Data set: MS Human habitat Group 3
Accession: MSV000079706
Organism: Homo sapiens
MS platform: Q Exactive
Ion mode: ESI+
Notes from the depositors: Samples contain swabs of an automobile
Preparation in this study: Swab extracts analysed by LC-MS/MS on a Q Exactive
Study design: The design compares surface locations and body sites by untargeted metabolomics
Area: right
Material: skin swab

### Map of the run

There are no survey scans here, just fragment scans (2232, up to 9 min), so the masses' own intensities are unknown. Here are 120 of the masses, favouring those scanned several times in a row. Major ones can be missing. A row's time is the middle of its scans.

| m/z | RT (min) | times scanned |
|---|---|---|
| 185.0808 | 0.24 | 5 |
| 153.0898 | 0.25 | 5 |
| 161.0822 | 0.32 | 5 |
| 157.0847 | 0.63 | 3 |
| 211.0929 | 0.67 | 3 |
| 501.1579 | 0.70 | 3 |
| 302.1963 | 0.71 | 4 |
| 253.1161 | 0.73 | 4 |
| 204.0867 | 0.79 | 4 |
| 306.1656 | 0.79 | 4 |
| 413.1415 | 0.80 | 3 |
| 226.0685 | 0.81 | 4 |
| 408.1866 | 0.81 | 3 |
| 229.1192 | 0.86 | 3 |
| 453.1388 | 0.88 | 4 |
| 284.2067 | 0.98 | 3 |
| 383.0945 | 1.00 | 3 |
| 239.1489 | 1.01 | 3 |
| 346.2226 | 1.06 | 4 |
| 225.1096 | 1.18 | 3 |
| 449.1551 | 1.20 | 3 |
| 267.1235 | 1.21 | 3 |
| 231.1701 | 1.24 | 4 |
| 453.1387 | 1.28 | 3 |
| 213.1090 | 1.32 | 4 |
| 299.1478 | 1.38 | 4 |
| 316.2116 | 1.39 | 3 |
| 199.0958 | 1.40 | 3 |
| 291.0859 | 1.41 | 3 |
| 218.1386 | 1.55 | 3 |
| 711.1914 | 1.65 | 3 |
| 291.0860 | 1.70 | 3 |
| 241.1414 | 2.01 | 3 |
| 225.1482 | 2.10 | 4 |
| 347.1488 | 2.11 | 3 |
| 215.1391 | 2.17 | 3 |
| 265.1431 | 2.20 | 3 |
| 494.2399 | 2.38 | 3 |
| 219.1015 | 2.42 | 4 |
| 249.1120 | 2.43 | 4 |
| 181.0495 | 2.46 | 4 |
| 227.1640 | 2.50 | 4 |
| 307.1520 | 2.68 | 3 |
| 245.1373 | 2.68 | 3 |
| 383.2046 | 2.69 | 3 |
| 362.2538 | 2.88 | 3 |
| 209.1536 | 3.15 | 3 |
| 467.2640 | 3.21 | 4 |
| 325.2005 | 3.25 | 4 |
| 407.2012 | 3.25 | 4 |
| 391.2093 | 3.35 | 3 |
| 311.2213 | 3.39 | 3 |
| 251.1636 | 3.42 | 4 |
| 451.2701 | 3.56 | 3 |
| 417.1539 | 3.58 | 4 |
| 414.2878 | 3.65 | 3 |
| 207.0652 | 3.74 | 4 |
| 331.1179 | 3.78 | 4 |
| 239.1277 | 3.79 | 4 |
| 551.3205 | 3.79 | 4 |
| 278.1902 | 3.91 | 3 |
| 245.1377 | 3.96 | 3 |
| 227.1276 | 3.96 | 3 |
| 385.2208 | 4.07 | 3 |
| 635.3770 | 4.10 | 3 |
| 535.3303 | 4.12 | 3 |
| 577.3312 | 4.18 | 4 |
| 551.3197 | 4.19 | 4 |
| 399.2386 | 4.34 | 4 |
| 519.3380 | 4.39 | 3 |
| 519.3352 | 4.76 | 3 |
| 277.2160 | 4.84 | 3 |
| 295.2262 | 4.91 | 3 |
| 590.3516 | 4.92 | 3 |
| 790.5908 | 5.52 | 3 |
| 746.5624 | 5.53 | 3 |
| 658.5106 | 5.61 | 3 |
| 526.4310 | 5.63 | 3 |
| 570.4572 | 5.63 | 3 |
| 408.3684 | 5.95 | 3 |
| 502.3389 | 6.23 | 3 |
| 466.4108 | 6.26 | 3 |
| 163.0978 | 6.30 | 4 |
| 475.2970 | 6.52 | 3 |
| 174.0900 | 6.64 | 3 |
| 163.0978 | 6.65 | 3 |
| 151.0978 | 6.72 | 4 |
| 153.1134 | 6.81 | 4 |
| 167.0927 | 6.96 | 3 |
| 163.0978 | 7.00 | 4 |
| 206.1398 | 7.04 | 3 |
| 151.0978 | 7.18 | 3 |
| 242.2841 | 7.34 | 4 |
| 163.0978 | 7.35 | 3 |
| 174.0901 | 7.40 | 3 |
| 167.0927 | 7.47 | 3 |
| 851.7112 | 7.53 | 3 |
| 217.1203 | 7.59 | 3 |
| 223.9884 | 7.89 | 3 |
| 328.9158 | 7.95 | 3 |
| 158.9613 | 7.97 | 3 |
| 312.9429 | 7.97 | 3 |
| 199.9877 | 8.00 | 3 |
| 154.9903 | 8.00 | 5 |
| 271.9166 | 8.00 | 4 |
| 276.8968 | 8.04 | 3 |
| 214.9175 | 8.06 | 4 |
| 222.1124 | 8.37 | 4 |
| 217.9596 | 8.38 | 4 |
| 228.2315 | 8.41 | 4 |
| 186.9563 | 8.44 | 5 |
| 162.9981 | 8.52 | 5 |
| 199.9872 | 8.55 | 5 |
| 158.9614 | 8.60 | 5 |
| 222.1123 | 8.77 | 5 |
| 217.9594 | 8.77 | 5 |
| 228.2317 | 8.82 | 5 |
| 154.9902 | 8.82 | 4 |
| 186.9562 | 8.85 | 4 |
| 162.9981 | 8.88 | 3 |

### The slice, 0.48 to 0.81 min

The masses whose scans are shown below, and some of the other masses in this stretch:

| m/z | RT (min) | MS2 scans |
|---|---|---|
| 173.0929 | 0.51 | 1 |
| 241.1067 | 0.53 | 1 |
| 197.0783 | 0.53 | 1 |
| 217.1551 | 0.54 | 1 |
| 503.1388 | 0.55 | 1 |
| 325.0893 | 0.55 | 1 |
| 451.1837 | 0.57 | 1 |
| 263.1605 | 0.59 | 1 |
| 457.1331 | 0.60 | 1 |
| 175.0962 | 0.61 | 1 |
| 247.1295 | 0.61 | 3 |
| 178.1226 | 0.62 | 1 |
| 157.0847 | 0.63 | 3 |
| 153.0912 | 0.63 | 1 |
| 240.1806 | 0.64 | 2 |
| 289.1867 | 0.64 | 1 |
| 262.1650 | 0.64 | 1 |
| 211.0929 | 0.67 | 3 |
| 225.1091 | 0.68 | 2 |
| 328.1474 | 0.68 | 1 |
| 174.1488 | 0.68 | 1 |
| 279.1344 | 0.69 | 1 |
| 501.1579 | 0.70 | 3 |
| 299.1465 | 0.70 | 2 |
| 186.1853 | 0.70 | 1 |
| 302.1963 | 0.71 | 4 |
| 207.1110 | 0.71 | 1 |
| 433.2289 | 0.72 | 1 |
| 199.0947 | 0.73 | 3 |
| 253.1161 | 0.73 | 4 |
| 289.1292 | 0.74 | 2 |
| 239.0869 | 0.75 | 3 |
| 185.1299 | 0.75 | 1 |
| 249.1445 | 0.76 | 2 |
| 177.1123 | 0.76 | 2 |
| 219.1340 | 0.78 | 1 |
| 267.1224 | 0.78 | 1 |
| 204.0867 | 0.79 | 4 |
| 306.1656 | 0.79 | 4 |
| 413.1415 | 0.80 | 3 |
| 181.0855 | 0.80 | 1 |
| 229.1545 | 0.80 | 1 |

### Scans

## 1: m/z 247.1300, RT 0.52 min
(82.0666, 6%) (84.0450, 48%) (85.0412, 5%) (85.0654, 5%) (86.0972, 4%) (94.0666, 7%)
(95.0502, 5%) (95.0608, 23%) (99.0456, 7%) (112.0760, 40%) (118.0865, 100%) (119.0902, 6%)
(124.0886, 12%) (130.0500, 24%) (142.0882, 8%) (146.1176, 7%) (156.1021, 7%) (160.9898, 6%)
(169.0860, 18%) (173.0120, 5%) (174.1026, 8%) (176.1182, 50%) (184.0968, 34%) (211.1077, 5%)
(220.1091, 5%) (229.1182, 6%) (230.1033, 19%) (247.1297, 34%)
Precursor loses NH3 to 230.1033, C5H7NO3 to 118.0865. Small ions: 174.1026 C10H12N3+, 156.1021 C8H14NO2+, 146.1176 C7H16NO2+, 130.0500 C5H8NO3+, 118.0865 C5H12NO2+, 112.0760 C6H10NO+, 95.0608 C5H7N2+, 84.0450 C4H6NO+. Formula: undetermined. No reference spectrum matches.

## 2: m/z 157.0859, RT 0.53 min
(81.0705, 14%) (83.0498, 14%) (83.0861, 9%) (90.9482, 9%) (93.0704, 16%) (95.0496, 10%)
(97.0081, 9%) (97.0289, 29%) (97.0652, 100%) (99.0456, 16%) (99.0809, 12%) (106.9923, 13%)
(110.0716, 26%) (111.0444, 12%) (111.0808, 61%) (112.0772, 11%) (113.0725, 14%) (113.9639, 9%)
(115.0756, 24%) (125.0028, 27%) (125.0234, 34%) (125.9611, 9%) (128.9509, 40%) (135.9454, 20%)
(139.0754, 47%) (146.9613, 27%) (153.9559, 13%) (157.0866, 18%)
Likely formula C8H12O3 ([M+H]+, ion C8H13O3+).
Peak assignments:
- 81.0705 C6H9+ (C2H4O3 lost)
- 83.0498 C5H7O+ (C3H6O2 lost)
- 83.0861 C6H11+ (C2H2O3 lost)
- 93.0704 C7H9+ (CH2O2 + H2O lost)
- 95.0496 C6H7O+ (C2H6O2 lost)
- 97.0289 C5H5O2+ (C3H8O lost)
- 97.0652 C6H9O+ (C2H4O2 lost)
- 99.0809 C6H11O+ (C2H2O2 lost)
- 111.0444 C6H7O2+ (C2H6O lost)
- 111.0808 C7H11O+ (CH2O2 lost)
- 115.0756 C6H11O2+ (C2H2O lost)
- 139.0754 C8H11O2+ (H2O lost)
- 157.0866 precursor

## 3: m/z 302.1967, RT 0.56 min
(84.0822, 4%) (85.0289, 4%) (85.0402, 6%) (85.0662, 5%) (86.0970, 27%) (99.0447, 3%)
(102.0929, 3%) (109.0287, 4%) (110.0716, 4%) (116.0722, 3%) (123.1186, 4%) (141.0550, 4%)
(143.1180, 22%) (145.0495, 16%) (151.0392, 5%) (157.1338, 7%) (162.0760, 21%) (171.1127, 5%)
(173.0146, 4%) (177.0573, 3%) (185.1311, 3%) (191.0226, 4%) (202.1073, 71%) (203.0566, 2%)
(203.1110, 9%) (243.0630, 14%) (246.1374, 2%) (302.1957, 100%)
Tentatively CC1(C)CC(OC(=O)CCC(=O)O)CC(C)(C)N1CCO (C15H27NO5, [M+H]+). A better scan would help confirm this.
Peak assignments:
- 85.0289 C4H5O2+
- 86.0970 C5H12N+
- 99.0447 C5H7O2+
- 109.0287 C6H5O2+
- 141.0550 C7H9O3+ (C8H19NO2 lost)
- 145.0495 C6H9O4+ (C9H19NO lost)
- 151.0392 C8H7O3+
- 162.0760 C6H12NO4+ (C9H16O lost)
- 202.1073 C9H16NO4+ (C6H12O lost)
- 302.1957 precursor
Structure candidates for C15H27NO5 [M+H]+, most likely first:
- CC1(C)CC(OC(=O)CCC(=O)O)CC(C)(C)N1CCO, p=0.62
- none of these, p=0.38

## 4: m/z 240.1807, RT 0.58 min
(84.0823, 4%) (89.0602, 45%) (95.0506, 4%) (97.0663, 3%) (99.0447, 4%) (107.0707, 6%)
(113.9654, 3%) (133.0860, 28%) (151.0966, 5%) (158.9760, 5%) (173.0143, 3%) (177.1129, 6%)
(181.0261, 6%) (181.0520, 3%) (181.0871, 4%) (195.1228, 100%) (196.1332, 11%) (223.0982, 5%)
Tentatively 3,6,9,12-Tetraoxatetradecan-1-ol, CCOCCOCCOCCOCCO (C10H22O5, [M+NH4]+).
Peak assignments:
- 89.0602 C4H9O2+
- 107.0707 C4H11O3+ (C6H15NO2 lost)
- 151.0966 C6H15O4+ (C4H11NO lost)
- 177.1129 C8H17O4+
- 195.1228 C8H19O5+ (C2H7N lost)
Structure candidates for C10H22O5 [M+NH4]+, most likely first:
- 3,6,9,12-Tetraoxatetradecan-1-ol, CCOCCOCCOCCOCCO, p=0.69
- none of these, p=0.31

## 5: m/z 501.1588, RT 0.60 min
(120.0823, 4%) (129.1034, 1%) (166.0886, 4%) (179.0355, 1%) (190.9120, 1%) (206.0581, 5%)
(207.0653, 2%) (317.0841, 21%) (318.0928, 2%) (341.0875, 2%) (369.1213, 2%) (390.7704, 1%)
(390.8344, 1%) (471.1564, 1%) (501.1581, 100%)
Formula: undetermined. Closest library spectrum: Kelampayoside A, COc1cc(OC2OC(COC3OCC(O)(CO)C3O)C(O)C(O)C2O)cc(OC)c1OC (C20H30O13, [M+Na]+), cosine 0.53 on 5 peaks; too weak to name it.

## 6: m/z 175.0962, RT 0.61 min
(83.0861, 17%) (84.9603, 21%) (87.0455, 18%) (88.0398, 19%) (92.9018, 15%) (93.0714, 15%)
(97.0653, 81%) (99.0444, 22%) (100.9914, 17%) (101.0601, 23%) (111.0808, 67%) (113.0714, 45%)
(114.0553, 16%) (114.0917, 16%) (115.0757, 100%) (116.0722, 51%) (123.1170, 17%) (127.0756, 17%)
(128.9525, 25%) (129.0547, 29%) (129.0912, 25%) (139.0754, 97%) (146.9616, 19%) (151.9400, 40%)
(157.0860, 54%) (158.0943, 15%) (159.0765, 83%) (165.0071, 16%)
Likely formula C8H14O4 ([M+H]+, ion C8H15O4+).
Peak assignments:
- 83.0861 C6H11+ (C2H4O4 lost)
- 97.0653 C6H9O+ (C2H6O3 lost)
- 99.0444 C5H7O2+ (C3H8O2 lost)
- 101.0601 C5H9O2+ (C3H6O2 lost)
- 111.0808 C7H11O+ (CH2O2 + H2O lost)
- 115.0757 C6H11O2+ (C2H4O2 lost)
- 127.0756 C7H11O2+ (CH4O2 lost)
- 129.0547 C6H9O3+ (C2H6O lost)
- 129.0912 C7H13O2+ (CH2O2 lost)
- 139.0754 C8H11O2+ (2 H2O lost)
- 157.0860 C8H13O3+ (H2O lost)

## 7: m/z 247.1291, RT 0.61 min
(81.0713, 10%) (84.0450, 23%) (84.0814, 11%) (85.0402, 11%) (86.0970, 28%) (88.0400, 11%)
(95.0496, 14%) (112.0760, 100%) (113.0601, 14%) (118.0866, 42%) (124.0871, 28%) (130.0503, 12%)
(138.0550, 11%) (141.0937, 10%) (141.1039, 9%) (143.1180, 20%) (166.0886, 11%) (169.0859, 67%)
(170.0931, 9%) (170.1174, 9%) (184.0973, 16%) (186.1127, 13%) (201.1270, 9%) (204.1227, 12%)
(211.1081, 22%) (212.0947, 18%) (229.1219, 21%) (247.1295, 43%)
Likely formula C10H18N2O5 ([M+H]+, ion C10H19N2O5+).
Peak assignments:
- 84.0450 C4H6NO+ (C6H13NO4 lost)
- 84.0814 C5H10N+ (C5H9NO5 lost)
- 85.0402 C3H5N2O+ (C7H14O4 lost)
- 86.0970 C5H12N+ (C5H7NO5 lost)
- 88.0400 C3H6NO2+ (C7H13NO3 lost)
- 95.0496 C6H7O+ (C4H12N2O4 lost)
- 112.0760 C6H10NO+ (C4H9NO4 lost)
- 113.0601 C6H9O2+ (C4H10N2O3 lost)
- 118.0866 C5H12NO2+ (C5H7NO3 lost)
- 130.0503 C5H8NO3+ (C5H11NO2 lost)
- 138.0550 C7H8NO2+
- 143.1180 C7H15N2O+ (C3H4O4 lost)
- 169.0859 C9H13O3+ (CH6N2O2 lost)
- 170.1174 C9H16NO2+ (CH3NO3 lost)
- 184.0973 C9H14NO3+ (CH5NO2 lost)
- 186.1127 C9H16NO3+ (CH3NO2 lost)
- 204.1227 C9H18NO4+ (HNCO lost)
- 211.1081 C10H15N2O3+ (2 H2O lost)
- 247.1295 precursor

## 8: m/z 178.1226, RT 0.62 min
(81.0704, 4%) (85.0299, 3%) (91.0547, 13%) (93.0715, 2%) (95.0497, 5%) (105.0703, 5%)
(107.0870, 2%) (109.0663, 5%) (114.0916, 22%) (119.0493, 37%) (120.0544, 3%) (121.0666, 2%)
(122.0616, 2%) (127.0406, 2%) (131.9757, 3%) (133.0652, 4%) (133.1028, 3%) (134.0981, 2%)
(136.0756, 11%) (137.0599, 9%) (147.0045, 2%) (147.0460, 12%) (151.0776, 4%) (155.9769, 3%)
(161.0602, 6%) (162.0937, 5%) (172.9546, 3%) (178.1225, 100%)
Likely formula C11H15NO ([M+H]+, ion C11H16NO+).
Peak assignments:
- 81.0704 C6H9+ (C5H7NO lost)
- 91.0547 C7H7+ (C4H9NO lost)
- 95.0497 C6H7O+ (C5H9N lost)
- 105.0703 C8H9+ (C3H7NO lost)
- 114.0916 C6H12NO+ (C5H4 lost)
- 119.0493 C8H7O+ (C3H9N lost)
- 133.0652 C9H9O+ (C2H7N lost)
- 136.0756 C8H10NO+ (C3H6 lost)
- 178.1225 precursor

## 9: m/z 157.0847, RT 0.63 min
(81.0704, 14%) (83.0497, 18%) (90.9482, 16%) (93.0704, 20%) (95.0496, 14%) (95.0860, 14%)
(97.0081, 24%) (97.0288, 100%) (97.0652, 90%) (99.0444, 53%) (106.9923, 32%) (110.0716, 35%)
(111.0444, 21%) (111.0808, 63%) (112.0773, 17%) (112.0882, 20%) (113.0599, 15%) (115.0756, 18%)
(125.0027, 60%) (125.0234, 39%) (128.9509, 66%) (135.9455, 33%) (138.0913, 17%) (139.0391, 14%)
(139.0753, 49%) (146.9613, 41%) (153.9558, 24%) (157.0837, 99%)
Precursor loses H2O to 139.0753, C2H2O to 115.0756. Small ions: 115.0756 C6H11O2+, 113.0599 C6H9O2+, 111.0808 C7H11O+, 111.0444 C6H7O2+, 110.0716 C5H8N3+, 99.0444 C5H7O2+, 97.0652 C6H9O+, 97.0288 C5H5O2+, 95.0860 C7H11+, 95.0496 C6H7O+, 93.0704 C7H9+, 83.0497 C5H7O+, 81.0704 C6H9+. Formula: undetermined. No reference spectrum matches.

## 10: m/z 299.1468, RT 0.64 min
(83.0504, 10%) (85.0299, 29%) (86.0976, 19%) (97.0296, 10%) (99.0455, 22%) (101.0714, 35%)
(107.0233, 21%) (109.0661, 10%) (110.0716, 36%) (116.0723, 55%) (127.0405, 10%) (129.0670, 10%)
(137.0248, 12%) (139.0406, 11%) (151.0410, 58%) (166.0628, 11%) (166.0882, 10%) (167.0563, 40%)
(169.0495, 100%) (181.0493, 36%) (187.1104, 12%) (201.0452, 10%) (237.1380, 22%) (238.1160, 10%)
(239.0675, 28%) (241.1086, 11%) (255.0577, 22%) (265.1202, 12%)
Small ions: 110.0716 C5H8N3+, 101.0714 C4H9N2O+. Formula: undetermined. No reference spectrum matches.

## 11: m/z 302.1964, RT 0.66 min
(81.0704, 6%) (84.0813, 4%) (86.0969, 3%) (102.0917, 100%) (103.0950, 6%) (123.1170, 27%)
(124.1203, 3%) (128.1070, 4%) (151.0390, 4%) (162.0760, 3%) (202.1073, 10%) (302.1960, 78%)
Tentatively CC1(C)CC(OC(=O)CCC(=O)O)CC(C)(C)N1CCO (C15H27NO5, [M+H]+).
Peak assignments:
- 81.0704 C6H9+
- 102.0917 C5H12NO+
- 123.1170 C9H15+ (C6H13NO5 lost)
- 151.0390 C8H7O3+
- 202.1073 C9H16NO4+ (C6H12O lost)
- 302.1960 precursor
Structure candidates for C15H27NO5 [M+H]+, most likely first:
- CC1(C)CC(OC(=O)CCC(=O)O)CC(C)(C)N1CCO, p=0.65
- CC1(C)CC(O)CC(C)(C)N1CCOC(=O)CCC(=O)O, p=0.05
- CCON1C(C)(C)CC(OC(=O)CCC(=O)O)CC1(C)C, p=0.04
- CC(O)N1C(C)(C)CC(OC(=O)CCC(=O)O)CC1(C)C, p=0.03
- none of these, p=0.23

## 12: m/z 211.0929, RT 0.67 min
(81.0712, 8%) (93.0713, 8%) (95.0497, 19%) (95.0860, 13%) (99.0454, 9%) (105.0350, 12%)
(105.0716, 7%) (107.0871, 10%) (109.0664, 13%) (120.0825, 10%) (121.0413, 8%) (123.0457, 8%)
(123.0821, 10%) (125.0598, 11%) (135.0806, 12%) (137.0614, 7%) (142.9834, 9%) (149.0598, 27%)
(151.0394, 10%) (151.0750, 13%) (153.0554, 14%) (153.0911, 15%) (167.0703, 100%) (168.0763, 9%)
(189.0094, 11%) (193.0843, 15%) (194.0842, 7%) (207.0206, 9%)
Small ions: 95.0860 C7H11+. Formula: undetermined. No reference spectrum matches.

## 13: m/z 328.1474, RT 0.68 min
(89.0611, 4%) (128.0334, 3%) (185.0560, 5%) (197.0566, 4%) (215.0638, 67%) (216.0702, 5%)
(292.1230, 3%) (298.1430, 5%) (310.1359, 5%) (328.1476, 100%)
Best ion formula, uncertain: C12H23N3NaO6+.
Peak assignments:
- 128.0334 C5H6NO3+
- 185.0560 C7H9N2O4+
- 215.0638 C6H12N2NaO5+ (C6H11NO lost)
- 328.1476 precursor

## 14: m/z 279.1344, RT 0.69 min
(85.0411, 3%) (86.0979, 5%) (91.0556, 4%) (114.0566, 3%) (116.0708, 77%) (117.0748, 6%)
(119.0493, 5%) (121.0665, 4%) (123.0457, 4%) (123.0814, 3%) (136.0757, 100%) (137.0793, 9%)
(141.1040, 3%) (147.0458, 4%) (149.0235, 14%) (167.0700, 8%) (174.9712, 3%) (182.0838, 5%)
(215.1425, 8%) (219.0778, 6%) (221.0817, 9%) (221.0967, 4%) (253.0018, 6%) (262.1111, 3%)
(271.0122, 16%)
[M+H]+ of C14H18N2O4; probably tyrosyl-proline, NC(Cc1ccc(O)cc1)C(=O)N1CCCC1C(=O)O or a near isomer.
Peak assignments:
- 116.0708 C5H10NO2+ (C9H9NO2 lost)
- 119.0493 C8H7O+ (C6H12N2O3 lost)
- 136.0757 C8H10NO+ (C6H9NO3 lost)
- 149.0235 C8H5O3+ (C6H14N2O lost)
- 167.0700 C9H11O3+ (C5H8N2O lost)
- 221.0817 C12H13O4+ (C2H6N2 lost)

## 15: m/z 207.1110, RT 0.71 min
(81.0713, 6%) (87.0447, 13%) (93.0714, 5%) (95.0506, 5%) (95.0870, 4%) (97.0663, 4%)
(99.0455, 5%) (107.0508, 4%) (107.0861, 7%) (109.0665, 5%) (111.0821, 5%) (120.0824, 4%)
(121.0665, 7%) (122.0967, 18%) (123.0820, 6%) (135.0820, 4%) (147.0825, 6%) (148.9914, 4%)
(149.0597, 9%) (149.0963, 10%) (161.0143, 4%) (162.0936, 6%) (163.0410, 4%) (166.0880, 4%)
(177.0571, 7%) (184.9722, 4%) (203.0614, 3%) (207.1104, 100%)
Best ion formula, uncertain: C9H16N2NaO2+. This ion alone may not settle the call.

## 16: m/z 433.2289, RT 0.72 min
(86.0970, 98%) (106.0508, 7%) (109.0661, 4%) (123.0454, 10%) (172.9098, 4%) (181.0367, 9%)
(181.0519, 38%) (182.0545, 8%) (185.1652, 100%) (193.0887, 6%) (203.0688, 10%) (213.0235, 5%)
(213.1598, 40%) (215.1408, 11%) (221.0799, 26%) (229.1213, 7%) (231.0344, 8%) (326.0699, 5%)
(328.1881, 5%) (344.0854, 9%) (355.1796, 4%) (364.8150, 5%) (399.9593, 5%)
Likely formula C18H32N4O8 ([M+H]+, ion C18H33N4O8+).
Peak assignments:
- 86.0970 C5H12N+
- 106.0508 C3H8NO3+
- 185.1652 C10H21N2O+
- 213.1598 C11H21N2O2+
- 221.0799 C10H11N3O3+•

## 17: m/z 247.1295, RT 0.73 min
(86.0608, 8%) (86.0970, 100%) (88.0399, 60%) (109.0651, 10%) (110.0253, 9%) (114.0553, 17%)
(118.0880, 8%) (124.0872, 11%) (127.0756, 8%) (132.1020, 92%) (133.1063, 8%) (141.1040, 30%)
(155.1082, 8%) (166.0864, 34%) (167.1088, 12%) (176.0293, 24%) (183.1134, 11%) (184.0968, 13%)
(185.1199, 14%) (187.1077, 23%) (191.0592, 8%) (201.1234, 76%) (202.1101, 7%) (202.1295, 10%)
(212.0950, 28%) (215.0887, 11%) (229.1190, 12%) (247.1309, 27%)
Likely formula C10H18N2O5 ([M+H]+, ion C10H19N2O5+).
Peak assignments:
- 86.0608 C4H8NO+ (C6H11NO4 lost)
- 86.0970 C5H12N+ (C5H7NO5 lost)
- 88.0399 C3H6NO2+ (C7H13NO3 lost)
- 109.0651 C7H9O+ (C3H10N2O4 lost)
- 114.0553 C5H8NO2+ (C5H11NO3 lost)
- 127.0756 C7H11O2+ (C3H8N2O3 lost)
- 132.1020 C6H14NO2+ (C4H5NO3 lost)
- 166.0864 C9H12NO2+
- 183.1134 C9H15N2O2+ (CH2O2 + H2O lost)
- 184.0968 C9H14NO3+ (CH5NO2 lost)
- 187.1077 C8H15N2O3+ (C2H4O2 lost)
- 201.1234 C9H17N2O3+ (CH2O2 lost)
- 229.1190 C10H17N2O4+ (H2O lost)
- 247.1309 precursor

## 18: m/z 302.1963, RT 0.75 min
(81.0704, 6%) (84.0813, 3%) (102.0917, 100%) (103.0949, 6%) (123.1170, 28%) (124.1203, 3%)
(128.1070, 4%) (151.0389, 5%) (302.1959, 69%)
Tentatively CC1(C)CC(OC(=O)CCC(=O)O)CC(C)(C)N1CCO (C15H27NO5, [M+H]+).
Peak assignments:
- 81.0704 C6H9+
- 102.0917 C5H12NO+
- 123.1170 C9H15+ (C6H13NO5 lost)
- 151.0389 C8H7O3+
- 302.1959 precursor
Structure candidates for C15H27NO5 [M+H]+, most likely first:
- CC1(C)CC(OC(=O)CCC(=O)O)CC(C)(C)N1CCO, p=0.66
- CC1(C)CC(O)CC(C)(C)N1CCOC(=O)CCC(=O)O, p=0.05
- CCON1C(C)(C)CC(OC(=O)CCC(=O)O)CC1(C)C, p=0.04
- CC(O)N1C(C)(C)CC(OC(=O)CCC(=O)O)CC1(C)C, p=0.03
- none of these, p=0.22

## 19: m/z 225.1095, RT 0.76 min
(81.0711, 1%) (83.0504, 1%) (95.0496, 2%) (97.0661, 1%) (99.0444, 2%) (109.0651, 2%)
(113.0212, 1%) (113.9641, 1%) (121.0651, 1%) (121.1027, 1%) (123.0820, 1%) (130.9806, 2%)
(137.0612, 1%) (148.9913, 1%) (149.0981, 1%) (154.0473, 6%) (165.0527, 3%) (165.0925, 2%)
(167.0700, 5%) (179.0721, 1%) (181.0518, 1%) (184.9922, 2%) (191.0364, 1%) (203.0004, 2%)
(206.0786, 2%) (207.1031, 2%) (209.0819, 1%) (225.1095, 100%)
Small ions: 99.0444 C5H7O2+. Formula: undetermined. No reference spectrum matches.

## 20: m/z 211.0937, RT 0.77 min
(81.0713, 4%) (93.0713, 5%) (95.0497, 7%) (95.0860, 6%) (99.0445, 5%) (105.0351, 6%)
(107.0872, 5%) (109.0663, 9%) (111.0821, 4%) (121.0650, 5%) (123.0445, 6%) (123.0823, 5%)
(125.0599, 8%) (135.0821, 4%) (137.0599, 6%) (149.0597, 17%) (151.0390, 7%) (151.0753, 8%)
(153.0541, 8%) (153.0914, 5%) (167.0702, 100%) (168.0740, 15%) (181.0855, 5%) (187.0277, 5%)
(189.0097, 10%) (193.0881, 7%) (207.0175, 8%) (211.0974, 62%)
Small ions: 99.0445 C5H7O2+, 95.0860 C7H11+. Formula: undetermined. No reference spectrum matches.

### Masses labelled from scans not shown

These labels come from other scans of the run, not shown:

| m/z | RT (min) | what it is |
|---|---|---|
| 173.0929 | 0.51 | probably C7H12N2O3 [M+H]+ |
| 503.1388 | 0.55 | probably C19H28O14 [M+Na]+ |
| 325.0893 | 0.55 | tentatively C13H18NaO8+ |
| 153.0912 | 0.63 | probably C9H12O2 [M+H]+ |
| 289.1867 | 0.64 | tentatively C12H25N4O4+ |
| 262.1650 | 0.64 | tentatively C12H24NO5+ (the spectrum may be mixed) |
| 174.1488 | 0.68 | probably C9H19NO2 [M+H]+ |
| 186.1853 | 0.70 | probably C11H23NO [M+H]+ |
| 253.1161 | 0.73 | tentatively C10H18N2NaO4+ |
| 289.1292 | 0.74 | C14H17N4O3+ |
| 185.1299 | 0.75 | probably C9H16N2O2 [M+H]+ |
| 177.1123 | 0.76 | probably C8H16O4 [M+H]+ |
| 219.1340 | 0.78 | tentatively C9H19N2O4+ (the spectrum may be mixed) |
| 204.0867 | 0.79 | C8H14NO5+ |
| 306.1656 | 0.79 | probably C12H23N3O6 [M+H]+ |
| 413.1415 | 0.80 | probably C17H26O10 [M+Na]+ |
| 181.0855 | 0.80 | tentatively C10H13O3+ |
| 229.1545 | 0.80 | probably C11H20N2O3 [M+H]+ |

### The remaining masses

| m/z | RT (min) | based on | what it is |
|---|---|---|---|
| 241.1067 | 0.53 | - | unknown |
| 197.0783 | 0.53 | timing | probably [M+Na]+ of the molecule that gives 175.0962 (C8H14O4) |
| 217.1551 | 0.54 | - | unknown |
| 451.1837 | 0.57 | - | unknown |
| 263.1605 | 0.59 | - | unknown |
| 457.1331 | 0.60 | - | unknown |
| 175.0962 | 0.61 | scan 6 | probably C8H14O4 [M+H]+ |
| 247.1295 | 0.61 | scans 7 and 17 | probably C10H18N2O5 [M+H]+ |
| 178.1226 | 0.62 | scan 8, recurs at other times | probably C11H15NO [M+H]+ (perhaps background, or a peak's tail) |
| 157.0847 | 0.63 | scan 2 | probably C8H12O3 [M+H]+ |
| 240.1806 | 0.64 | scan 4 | tentatively 3,6,9,12-Tetraoxatetradecan-1-ol, C10H22O5 [M+NH4]+, usually a lab contaminant |
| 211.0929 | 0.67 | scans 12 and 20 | unknown |
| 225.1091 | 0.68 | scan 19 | unknown |
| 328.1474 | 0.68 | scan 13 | tentatively C12H23N3NaO6+ |
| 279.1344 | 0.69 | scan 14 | likely tyrosyl-proline or an isomer, C14H18N2O4 [M+H]+ |
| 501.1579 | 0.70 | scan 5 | unknown |
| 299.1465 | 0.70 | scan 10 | unknown |
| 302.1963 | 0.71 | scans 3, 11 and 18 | tentatively CC1(C)CC(OC(=O)CCC(=O)O)CC(C)(C)N1CCO, C15H27NO5 [M+H]+, usually a lab contaminant |
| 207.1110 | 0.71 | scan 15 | tentatively C9H16N2NaO2+ |
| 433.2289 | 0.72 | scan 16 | probably C18H32N4O8 [M+H]+ |
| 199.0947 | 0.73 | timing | probably [M+Na]+ of the molecule that gives 177.1123 (C8H16O4) |
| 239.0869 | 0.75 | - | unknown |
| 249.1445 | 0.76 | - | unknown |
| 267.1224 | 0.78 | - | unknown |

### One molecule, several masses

- At 0.61 min, 2 masses probably come from one molecule, C8H14O4: 175.0962 [M+H]+ and 197.0783 [M+Na]+.
- At 0.76 min, 2 masses probably come from one molecule, C8H16O4: 177.1123 [M+H]+ and 199.0947 [M+Na]+.